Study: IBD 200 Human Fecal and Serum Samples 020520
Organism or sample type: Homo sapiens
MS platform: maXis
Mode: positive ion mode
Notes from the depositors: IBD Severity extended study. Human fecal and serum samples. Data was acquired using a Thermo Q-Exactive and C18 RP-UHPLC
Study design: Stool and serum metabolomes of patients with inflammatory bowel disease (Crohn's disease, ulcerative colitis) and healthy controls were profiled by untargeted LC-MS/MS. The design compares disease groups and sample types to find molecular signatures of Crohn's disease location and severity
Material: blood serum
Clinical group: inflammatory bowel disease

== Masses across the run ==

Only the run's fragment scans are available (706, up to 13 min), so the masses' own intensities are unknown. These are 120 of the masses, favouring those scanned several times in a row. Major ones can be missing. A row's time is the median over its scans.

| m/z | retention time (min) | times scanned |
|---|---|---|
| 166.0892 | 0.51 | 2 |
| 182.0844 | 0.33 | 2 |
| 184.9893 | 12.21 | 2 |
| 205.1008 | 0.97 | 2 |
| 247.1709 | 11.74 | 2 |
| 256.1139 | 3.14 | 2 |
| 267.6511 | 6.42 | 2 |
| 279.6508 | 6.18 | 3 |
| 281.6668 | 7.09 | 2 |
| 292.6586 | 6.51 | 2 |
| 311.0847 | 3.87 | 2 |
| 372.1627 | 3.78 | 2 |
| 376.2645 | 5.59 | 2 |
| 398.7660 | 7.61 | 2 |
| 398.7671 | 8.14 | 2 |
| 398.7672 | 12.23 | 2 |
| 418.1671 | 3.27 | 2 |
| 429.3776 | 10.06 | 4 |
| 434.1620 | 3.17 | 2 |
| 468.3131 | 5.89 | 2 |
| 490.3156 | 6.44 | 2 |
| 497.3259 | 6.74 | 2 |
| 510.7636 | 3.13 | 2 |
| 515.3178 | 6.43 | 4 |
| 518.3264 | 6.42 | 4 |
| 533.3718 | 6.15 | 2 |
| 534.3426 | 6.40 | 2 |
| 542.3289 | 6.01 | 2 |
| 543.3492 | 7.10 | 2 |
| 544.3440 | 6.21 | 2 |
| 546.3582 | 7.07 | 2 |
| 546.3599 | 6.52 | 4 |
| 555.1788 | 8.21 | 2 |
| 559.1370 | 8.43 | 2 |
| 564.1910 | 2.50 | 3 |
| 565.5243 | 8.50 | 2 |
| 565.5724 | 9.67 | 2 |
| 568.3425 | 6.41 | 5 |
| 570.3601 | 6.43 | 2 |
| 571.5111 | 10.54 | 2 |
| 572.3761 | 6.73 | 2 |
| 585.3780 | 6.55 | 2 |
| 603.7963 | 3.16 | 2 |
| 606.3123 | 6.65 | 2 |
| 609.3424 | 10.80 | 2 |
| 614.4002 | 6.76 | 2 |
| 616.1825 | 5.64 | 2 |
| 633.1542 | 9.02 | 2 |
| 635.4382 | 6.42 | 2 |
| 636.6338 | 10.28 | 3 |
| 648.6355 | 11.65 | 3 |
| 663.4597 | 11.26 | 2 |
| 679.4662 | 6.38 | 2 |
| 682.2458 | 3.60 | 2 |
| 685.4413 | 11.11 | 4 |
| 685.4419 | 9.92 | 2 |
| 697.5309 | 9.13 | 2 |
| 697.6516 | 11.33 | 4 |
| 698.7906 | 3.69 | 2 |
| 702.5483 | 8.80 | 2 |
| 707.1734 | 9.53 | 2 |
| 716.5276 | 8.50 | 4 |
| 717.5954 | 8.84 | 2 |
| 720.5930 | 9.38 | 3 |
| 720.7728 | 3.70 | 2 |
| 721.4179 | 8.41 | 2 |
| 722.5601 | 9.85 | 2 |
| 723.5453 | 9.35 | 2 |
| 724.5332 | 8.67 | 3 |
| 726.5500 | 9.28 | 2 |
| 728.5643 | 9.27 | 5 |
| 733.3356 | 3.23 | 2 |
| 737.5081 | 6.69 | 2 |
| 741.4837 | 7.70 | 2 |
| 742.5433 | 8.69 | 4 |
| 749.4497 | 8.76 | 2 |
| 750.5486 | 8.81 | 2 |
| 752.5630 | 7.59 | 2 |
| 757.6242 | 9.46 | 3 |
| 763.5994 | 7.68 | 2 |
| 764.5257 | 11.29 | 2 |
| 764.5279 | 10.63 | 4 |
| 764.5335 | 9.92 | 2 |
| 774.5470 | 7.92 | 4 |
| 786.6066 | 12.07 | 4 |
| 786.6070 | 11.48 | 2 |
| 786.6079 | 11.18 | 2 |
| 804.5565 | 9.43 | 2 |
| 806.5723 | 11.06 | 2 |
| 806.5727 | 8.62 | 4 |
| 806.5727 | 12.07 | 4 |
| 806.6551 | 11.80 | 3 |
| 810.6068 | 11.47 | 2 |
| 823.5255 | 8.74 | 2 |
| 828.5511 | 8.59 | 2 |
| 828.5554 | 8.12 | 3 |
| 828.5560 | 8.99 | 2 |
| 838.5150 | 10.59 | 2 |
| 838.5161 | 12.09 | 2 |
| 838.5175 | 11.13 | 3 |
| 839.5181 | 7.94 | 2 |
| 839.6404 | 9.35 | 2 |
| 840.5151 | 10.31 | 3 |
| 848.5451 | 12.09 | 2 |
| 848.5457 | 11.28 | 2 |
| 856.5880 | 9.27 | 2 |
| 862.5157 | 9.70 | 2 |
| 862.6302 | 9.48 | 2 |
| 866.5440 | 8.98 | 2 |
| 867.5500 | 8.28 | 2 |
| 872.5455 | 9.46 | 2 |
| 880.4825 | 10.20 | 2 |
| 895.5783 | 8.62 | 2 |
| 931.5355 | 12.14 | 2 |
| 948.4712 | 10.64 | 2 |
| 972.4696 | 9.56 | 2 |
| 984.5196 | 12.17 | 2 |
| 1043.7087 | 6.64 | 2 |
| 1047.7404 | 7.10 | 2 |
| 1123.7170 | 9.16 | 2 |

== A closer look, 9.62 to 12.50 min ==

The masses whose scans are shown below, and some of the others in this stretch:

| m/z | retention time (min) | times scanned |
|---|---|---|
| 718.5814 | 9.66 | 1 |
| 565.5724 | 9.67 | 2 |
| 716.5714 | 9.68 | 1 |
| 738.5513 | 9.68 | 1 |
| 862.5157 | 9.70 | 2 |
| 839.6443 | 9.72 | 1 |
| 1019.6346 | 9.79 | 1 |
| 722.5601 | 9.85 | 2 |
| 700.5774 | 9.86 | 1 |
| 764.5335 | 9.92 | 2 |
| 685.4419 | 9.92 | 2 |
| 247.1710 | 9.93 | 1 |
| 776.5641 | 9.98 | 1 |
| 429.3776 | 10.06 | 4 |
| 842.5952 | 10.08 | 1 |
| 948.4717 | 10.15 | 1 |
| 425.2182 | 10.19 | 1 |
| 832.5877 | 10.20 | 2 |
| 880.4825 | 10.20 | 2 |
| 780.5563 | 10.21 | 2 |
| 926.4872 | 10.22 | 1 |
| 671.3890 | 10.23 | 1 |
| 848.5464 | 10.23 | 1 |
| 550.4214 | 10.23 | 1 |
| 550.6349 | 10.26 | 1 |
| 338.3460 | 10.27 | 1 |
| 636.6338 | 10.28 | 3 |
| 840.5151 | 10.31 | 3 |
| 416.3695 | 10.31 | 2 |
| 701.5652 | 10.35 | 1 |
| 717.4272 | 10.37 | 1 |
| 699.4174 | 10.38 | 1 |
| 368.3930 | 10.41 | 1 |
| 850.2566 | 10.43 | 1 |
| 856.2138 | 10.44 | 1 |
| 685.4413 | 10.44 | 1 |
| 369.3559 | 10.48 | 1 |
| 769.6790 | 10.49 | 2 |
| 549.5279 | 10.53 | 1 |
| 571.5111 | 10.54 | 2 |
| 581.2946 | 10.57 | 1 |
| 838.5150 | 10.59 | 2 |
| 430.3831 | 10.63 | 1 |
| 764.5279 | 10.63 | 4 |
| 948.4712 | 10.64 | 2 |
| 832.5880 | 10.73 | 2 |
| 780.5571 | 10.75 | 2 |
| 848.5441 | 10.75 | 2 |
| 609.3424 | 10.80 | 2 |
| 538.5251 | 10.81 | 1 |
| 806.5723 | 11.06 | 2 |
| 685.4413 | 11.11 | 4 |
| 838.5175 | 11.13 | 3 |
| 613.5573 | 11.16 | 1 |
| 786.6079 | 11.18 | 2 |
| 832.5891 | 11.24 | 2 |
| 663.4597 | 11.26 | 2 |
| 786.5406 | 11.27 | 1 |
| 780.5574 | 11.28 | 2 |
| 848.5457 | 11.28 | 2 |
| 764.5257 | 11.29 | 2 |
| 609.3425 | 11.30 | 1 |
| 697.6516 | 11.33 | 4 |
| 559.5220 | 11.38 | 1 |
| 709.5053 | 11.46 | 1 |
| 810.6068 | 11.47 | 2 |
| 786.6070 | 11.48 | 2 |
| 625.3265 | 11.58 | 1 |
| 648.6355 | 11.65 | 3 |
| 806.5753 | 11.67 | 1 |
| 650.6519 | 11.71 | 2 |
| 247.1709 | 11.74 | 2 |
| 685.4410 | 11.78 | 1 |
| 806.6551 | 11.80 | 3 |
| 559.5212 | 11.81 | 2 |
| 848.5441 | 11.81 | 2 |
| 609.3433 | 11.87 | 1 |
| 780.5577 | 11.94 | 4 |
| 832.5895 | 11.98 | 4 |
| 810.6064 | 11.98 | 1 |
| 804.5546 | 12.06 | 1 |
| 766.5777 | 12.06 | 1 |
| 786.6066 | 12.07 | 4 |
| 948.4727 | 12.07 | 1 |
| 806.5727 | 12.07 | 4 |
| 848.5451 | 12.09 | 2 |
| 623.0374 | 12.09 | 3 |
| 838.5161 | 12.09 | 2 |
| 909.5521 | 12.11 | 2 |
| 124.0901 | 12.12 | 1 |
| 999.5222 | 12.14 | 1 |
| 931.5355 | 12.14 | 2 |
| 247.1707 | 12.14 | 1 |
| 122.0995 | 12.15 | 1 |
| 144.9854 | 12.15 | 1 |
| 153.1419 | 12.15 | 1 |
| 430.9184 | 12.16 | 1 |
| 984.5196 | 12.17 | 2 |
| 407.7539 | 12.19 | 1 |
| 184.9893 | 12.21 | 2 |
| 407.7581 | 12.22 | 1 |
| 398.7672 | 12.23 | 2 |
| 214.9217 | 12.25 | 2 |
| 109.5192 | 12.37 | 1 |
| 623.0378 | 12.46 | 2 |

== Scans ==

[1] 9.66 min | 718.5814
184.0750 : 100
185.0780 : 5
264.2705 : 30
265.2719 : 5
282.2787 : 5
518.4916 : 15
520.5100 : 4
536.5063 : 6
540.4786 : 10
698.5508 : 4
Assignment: Probably PC O-32:1, C40H80NO7P, as [M+H]+.

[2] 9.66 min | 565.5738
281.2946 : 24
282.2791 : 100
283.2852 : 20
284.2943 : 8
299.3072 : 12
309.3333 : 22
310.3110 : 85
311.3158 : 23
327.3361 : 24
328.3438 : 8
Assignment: [M+H]+ of C36H72N2O2; probably N-[2-(hexadecanoylamino)ethyl]octadecanamide, CCCCCCCCCCCCCCCCCC(=O)NCCNC(=O)CCCCCCCCCCCCCCC or a near isomer.

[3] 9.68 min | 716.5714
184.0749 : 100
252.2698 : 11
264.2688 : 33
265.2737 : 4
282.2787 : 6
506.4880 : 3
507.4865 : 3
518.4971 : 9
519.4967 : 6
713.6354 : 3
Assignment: No confident formula. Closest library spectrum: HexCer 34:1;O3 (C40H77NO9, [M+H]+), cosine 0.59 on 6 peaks; too weak to name it.

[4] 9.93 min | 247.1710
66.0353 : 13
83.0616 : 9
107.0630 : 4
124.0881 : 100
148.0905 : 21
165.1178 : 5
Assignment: Tentative composition C16H23O2+.

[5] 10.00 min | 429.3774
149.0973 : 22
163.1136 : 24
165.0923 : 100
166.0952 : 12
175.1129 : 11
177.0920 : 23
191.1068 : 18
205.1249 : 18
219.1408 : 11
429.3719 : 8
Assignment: Composition C29H49O2+; not identified further. A better scan would help confirm this.

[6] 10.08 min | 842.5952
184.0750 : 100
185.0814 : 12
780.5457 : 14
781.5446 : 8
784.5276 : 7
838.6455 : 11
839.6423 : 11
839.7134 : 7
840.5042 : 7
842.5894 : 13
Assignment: Tentatively the lipid PC 38:4;O2 (C46H84NO10P, [M+H]+).

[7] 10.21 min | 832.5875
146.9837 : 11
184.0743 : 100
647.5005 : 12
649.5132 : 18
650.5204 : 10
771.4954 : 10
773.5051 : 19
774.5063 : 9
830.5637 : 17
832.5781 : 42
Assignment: Losses from the precursor: C3H9N to 773.5051. Tentative composition C46H84NNaO8P+.

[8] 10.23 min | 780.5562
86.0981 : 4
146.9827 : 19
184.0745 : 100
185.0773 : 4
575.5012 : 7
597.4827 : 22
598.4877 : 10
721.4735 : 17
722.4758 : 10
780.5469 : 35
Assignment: Losses from the precursor: C3H9N to 721.4735. Tentative composition C42H80NNaO8P+. Class: Glycerophospholipids.

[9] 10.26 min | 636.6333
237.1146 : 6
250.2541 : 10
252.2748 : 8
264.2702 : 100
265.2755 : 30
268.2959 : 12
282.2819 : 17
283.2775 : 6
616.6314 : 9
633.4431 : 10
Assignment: Tentative composition C41H82NO3+. A better scan would help confirm this.

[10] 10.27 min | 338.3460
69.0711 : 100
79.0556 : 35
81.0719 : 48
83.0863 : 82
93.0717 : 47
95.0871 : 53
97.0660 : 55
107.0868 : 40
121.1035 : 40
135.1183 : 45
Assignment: Ion C22H44NO+, likely [M+H]+ of C22H43NO; structure open.

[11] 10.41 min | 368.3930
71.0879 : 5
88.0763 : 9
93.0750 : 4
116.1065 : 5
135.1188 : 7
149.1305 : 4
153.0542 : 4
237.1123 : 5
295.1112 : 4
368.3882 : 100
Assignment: Composition C24H50NO+; not identified further. A better scan would help confirm this.

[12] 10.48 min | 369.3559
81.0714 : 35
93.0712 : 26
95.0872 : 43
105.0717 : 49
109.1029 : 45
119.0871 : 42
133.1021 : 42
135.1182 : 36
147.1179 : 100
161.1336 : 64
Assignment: Composition C27H45+; not identified further. A better scan would help confirm this.

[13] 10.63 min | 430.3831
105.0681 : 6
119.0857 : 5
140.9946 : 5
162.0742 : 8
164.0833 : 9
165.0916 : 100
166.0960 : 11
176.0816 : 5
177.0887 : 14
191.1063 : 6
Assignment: By mass alone: 165.0916 C10H13O2+, 119.0857 C9H11+. No confident formula. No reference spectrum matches.

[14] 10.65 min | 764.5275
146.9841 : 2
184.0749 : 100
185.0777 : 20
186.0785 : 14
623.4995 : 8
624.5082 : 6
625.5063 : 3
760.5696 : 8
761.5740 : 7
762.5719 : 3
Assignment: Tentative composition C43H75NO8P+.

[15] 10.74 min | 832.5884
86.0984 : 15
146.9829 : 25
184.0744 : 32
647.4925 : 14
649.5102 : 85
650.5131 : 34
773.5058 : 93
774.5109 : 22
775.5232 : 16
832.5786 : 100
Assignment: Losses from the precursor: C3H9N to 773.5058. Tentative composition C46H84NNaO8P+. Class: Glycerophospholipids.

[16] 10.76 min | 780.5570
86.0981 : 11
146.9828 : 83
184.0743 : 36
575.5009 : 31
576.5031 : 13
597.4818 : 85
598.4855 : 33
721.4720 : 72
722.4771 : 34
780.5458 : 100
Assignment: Tentatively the lipid PC 34:2 (C42H80NO8P, [M+Na]+).

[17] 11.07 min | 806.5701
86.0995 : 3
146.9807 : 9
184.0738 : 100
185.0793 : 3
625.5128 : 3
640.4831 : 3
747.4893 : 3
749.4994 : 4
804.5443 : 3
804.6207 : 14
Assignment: Ion C46H81NO8P+, likely [M+H]+ of C46H80NO8P; structure open. Class: Glycerophospholipids.

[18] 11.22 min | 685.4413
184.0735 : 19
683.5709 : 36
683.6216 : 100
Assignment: Composition C42H63NaO4P+; not identified further. This ion alone may not settle the call.

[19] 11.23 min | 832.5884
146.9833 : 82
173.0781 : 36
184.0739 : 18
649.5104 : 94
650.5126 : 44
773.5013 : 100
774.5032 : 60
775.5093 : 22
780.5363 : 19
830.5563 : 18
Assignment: Tentative composition C46H84NNaO8P+. Class: Glycerophospholipids.

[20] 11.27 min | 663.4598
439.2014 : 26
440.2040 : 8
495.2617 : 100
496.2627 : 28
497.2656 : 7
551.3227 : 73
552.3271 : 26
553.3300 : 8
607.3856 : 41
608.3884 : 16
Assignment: Tentative composition C42H64O4P+. A better scan would help confirm this.

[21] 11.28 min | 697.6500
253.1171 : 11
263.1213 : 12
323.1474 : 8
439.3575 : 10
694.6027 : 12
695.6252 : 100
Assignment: Likely inorganic or metal-containing ion. A better scan would help confirm this.

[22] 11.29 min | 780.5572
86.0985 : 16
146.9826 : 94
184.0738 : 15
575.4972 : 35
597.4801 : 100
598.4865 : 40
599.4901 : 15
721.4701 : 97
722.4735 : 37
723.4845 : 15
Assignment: Tentatively the lipid PC 34:2 (C42H80NO8P, [M+Na]+).

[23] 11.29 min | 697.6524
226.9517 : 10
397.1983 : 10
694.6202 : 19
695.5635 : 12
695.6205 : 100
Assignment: Likely inorganic or metal-containing ion.

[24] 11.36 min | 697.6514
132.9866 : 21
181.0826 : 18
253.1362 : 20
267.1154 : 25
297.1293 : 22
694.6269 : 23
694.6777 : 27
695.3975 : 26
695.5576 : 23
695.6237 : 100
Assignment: Likely inorganic or metal-containing ion. A better scan would help confirm this.

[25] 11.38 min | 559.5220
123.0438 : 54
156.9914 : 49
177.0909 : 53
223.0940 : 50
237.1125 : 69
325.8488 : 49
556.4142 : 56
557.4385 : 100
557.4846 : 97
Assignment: Composition C34H68N2NaO2+; not identified further. This ion alone may not settle the call.

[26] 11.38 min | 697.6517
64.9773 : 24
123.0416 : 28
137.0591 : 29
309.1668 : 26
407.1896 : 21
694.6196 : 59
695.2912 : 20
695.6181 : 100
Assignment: Likely inorganic or metal-containing ion. A better scan would help confirm this.

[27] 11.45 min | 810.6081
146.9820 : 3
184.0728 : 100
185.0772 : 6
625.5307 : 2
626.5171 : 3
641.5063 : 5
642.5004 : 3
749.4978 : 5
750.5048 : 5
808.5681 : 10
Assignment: Ion C46H85NO8P+, likely [M+H]+ of C46H84NO8P; structure open. Class: Glycerophospholipids. A better scan would help confirm this.

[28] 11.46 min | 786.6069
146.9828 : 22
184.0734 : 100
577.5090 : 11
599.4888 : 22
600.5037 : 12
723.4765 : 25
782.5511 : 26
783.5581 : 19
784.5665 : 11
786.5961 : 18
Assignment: Composition C44H85NO8P+; not identified further.

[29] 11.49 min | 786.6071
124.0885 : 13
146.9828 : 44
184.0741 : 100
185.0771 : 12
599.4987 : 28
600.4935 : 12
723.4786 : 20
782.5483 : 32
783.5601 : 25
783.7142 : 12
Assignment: Composition C44H85NO8P+; not identified further.

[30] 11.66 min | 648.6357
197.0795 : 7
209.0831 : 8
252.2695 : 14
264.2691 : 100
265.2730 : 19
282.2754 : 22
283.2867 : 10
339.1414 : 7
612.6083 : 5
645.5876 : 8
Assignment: Tentatively the lipid Cer 42:2;O2 (C42H81NO3, [M+H]+).

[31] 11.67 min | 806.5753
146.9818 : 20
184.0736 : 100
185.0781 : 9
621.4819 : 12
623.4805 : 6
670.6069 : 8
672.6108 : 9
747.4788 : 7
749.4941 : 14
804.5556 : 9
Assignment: Ion C46H81NO8P+, likely [M+H]+ of C46H80NO8P; structure open. Class: Glycerophospholipids.

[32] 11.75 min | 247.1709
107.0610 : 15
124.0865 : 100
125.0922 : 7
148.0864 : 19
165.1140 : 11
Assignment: The ion at 124.0865 would be the monomer if this is a proton-bound dimer. No confident formula. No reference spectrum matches.

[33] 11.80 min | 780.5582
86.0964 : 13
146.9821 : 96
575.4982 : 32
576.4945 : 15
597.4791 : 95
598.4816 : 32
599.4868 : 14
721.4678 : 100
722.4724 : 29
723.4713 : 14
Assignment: Composition C42H80NNaO8P+; not identified further. Class: Glycerophospholipids.

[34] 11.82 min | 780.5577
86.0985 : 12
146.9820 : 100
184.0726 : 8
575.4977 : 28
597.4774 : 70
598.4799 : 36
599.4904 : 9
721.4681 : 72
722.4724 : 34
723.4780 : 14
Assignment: Tentatively the lipid PC 34:2 (C42H80NO8P, [M+Na]+).

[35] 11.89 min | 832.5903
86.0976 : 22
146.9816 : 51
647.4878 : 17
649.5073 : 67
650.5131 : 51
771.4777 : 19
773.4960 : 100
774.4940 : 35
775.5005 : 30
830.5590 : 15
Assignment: Tentative composition C46H84NNaO8P+.

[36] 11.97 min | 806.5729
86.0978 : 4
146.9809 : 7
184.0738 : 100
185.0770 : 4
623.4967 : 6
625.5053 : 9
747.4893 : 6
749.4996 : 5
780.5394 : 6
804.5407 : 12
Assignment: Ion C46H81NO8P+, likely [M+H]+ of C46H80NO8P; structure open. Class: Glycerophospholipids. A better scan would help confirm this.

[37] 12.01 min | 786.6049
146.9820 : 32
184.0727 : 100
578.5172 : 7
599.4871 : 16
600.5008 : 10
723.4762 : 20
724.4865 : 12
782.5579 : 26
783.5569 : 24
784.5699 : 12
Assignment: Composition C44H85NO8P+; not identified further. Some main peaks are unassigned, so the spectrum may be mixed.

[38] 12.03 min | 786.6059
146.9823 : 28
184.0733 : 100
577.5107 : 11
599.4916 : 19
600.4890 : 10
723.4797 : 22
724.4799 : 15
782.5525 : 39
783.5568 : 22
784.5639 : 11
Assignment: Composition C44H85NO8P+; not identified further. A better scan would help confirm this.

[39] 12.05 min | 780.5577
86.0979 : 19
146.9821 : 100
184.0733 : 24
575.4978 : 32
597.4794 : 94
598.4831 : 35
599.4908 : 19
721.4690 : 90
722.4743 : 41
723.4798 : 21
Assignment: Tentatively the lipid PC 34:2 (C42H80NO8P, [M+Na]+).

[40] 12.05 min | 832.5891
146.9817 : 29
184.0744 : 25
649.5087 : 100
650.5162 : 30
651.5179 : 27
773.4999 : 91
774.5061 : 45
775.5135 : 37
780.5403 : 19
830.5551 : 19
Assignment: No confident formula. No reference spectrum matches. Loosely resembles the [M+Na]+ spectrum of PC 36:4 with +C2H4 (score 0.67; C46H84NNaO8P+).

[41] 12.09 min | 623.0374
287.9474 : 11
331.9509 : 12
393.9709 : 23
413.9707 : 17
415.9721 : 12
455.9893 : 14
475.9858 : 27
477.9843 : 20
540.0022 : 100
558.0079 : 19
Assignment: Likely inorganic or metal-containing ion. A better scan would help confirm this.

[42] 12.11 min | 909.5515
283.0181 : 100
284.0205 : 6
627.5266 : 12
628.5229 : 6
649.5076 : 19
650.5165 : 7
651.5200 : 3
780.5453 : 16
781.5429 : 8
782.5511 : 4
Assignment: Tentatively the lipid PI 38:4 (C47H83O13P, [M+Na]+).

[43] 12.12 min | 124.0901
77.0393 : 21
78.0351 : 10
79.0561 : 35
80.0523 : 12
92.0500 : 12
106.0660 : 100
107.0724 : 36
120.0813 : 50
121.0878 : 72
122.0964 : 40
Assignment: No confident formula. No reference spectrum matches.

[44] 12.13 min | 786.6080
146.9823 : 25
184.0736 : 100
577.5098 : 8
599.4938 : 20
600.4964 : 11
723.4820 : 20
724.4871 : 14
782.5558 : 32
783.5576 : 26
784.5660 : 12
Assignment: Composition C44H85NO8P+; not identified further.

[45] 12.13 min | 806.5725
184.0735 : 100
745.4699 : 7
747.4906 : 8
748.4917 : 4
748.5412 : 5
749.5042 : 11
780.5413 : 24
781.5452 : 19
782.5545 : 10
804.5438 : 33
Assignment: Tentatively the lipid PC 38:6 (C46H80NO8P, [M+H]+).

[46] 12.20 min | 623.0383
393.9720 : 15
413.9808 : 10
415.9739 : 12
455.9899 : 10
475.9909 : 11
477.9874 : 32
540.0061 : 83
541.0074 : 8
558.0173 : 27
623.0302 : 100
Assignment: Likely inorganic or metal-containing ion. A better scan would help confirm this.

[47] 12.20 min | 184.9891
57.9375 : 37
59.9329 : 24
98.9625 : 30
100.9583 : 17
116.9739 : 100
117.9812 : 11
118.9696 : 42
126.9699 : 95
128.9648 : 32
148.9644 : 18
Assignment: Likely inorganic or metal-containing ion.

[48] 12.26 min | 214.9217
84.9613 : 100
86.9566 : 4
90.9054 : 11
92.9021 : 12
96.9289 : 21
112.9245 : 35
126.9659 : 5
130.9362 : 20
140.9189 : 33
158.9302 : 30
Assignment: Likely inorganic or metal-containing ion.

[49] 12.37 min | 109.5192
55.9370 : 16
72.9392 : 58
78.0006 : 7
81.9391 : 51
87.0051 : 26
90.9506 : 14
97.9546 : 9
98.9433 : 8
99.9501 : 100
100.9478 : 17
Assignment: Likely inorganic or metal-containing ion.

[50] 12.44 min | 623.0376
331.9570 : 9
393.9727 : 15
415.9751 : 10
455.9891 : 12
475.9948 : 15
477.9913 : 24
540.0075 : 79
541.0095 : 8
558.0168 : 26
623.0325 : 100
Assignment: Likely inorganic or metal-containing ion. A better scan would help confirm this.

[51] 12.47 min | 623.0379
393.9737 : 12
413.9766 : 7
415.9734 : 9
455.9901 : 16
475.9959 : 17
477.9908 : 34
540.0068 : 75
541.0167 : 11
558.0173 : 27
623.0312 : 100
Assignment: Likely inorganic or metal-containing ion. A better scan would help confirm this.

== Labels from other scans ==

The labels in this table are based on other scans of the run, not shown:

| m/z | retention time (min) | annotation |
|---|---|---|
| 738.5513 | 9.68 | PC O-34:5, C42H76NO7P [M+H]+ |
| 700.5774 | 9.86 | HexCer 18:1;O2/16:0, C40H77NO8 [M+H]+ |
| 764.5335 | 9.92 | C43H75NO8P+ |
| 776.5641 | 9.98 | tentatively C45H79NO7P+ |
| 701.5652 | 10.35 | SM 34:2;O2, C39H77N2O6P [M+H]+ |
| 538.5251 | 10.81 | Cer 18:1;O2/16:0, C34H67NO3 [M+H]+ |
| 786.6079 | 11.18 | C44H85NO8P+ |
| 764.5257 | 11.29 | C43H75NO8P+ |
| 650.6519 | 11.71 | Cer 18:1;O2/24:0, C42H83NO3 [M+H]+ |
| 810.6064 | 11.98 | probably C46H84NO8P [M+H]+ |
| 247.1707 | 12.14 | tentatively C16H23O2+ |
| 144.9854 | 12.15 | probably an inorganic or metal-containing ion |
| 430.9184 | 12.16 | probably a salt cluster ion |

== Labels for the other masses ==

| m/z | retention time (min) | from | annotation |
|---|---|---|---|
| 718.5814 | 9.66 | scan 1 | likely PC O-32:1, C40H80NO7P [M+H]+ |
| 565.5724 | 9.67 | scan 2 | likely N-[2-(hexadecanoylamino)ethyl]octadecanamide or an isomer, C36H72N2O2 [M+H]+, usually a lab contaminant |
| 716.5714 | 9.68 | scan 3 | unassigned |
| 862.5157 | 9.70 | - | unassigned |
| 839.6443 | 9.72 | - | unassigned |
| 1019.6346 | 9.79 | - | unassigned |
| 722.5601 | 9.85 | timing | probably [M+Na]+ of the molecule that gives 700.5774 (HexCer 18:1;O2/16:0) |
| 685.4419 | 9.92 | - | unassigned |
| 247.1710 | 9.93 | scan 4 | tentatively C16H23O2+ |
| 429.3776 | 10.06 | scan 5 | probably C29H49O2+ |
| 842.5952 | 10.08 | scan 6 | tentatively PC 38:4;O2, C46H84NO10P [M+H]+ |
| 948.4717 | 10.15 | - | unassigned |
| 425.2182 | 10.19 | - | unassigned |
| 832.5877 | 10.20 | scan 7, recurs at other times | tentatively C46H84NNaO8P+ (perhaps background, or a peak's tail) |
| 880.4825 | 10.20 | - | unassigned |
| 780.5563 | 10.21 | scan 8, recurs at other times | tentatively C42H80NNaO8P+ (perhaps background, or a peak's tail) |
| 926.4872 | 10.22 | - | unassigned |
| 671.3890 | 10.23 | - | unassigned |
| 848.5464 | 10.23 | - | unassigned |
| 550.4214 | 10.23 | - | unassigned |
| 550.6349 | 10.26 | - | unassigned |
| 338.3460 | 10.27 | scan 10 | probably C22H43NO [M+H]+ |
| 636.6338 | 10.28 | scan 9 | tentatively C41H82NO3+ |
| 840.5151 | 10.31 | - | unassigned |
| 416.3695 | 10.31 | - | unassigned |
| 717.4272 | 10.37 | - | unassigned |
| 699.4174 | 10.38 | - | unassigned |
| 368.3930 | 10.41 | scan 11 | probably C24H50NO+ |
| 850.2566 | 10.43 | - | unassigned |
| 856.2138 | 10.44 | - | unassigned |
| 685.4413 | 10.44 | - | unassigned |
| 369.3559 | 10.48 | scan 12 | probably C27H45+ |
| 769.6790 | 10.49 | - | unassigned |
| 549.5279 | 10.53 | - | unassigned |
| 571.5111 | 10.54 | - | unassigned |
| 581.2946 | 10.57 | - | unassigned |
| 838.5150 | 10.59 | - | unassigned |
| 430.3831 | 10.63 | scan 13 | unassigned |
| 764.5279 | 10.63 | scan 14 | tentatively C43H75NO8P+ |
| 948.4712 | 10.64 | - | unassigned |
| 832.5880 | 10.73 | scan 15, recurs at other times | tentatively C46H84NNaO8P+ (perhaps background, or a peak's tail) |
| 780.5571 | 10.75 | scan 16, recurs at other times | tentatively PC 34:2, C42H80NO8P [M+Na]+ (perhaps background, or a peak's tail) |
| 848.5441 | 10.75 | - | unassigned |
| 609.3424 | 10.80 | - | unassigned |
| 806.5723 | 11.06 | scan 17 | probably C46H80NO8P [M+H]+ |
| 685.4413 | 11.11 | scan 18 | probably C42H63NaO4P+ |
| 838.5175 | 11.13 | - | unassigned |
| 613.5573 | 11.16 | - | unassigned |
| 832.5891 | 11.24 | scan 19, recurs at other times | tentatively C46H84NNaO8P+ (perhaps background, or a peak's tail) |
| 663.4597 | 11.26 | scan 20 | tentatively C42H64O4P+ |
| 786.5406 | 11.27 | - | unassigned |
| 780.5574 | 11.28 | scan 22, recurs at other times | tentatively PC 34:2, C42H80NO8P [M+Na]+ (perhaps background, or a peak's tail) |
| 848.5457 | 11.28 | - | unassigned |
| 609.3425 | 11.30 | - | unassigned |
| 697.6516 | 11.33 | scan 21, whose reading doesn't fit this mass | unassigned |
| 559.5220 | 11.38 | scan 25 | probably C34H68N2NaO2+ |
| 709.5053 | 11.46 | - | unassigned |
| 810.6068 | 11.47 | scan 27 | probably C46H84NO8P [M+H]+ |
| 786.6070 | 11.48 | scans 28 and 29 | probably C44H85NO8P+ |
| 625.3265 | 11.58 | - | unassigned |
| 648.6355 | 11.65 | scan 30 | tentatively Cer 42:2;O2, C42H81NO3 [M+H]+ |
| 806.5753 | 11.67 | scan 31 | probably C46H80NO8P [M+H]+ |
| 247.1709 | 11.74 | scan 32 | unassigned |
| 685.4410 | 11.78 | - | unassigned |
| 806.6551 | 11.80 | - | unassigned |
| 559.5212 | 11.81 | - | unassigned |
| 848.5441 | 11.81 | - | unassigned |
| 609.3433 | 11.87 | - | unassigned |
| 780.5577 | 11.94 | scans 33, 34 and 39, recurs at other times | tentatively PC 34:2, C42H80NO8P [M+Na]+ (perhaps background, or a peak's tail) |
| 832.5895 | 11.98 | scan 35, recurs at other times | tentatively C46H84NNaO8P+ (perhaps background, or a peak's tail) |
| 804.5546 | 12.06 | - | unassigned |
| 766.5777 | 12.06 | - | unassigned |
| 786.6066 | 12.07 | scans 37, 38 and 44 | probably C44H85NO8P+ (the spectrum may be mixed) |
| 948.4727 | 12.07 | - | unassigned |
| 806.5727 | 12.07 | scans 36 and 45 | tentatively PC 38:6, C46H80NO8P [M+H]+ |
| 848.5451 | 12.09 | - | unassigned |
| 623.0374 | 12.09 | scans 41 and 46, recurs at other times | probably an inorganic or metal-containing ion (perhaps background, or a peak's tail) |
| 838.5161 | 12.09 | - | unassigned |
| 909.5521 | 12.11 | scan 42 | tentatively PI 38:4, C47H83O13P [M+Na]+ |
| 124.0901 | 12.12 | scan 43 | unassigned |
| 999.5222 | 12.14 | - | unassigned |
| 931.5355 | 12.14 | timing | probably [M+2Na-H]+ of the molecule that gives 909.5521 (tentatively PI 38:4) |
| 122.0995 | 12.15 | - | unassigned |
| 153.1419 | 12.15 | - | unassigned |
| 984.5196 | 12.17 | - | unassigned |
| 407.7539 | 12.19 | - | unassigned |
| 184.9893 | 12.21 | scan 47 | probably an inorganic or metal-containing ion |
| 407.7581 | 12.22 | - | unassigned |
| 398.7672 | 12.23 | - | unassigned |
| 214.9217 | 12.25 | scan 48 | probably an inorganic or metal-containing ion |
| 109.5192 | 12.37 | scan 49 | probably an inorganic or metal-containing ion |
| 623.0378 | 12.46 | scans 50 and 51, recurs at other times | probably an inorganic or metal-containing ion (perhaps background, or a peak's tail) |

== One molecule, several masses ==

- At 9.86 min, 2 masses probably come from one molecule, HexCer 18:1;O2/16:0 (C40H77NO8): 700.5774 [M+H]+ and 722.5601 [M+Na]+.
- At 12.11 min, 2 masses probably come from one molecule, tentatively PI 38:4 (C47H83O13P): 909.5521 [M+Na]+ and 931.5355 [M+2Na-H]+.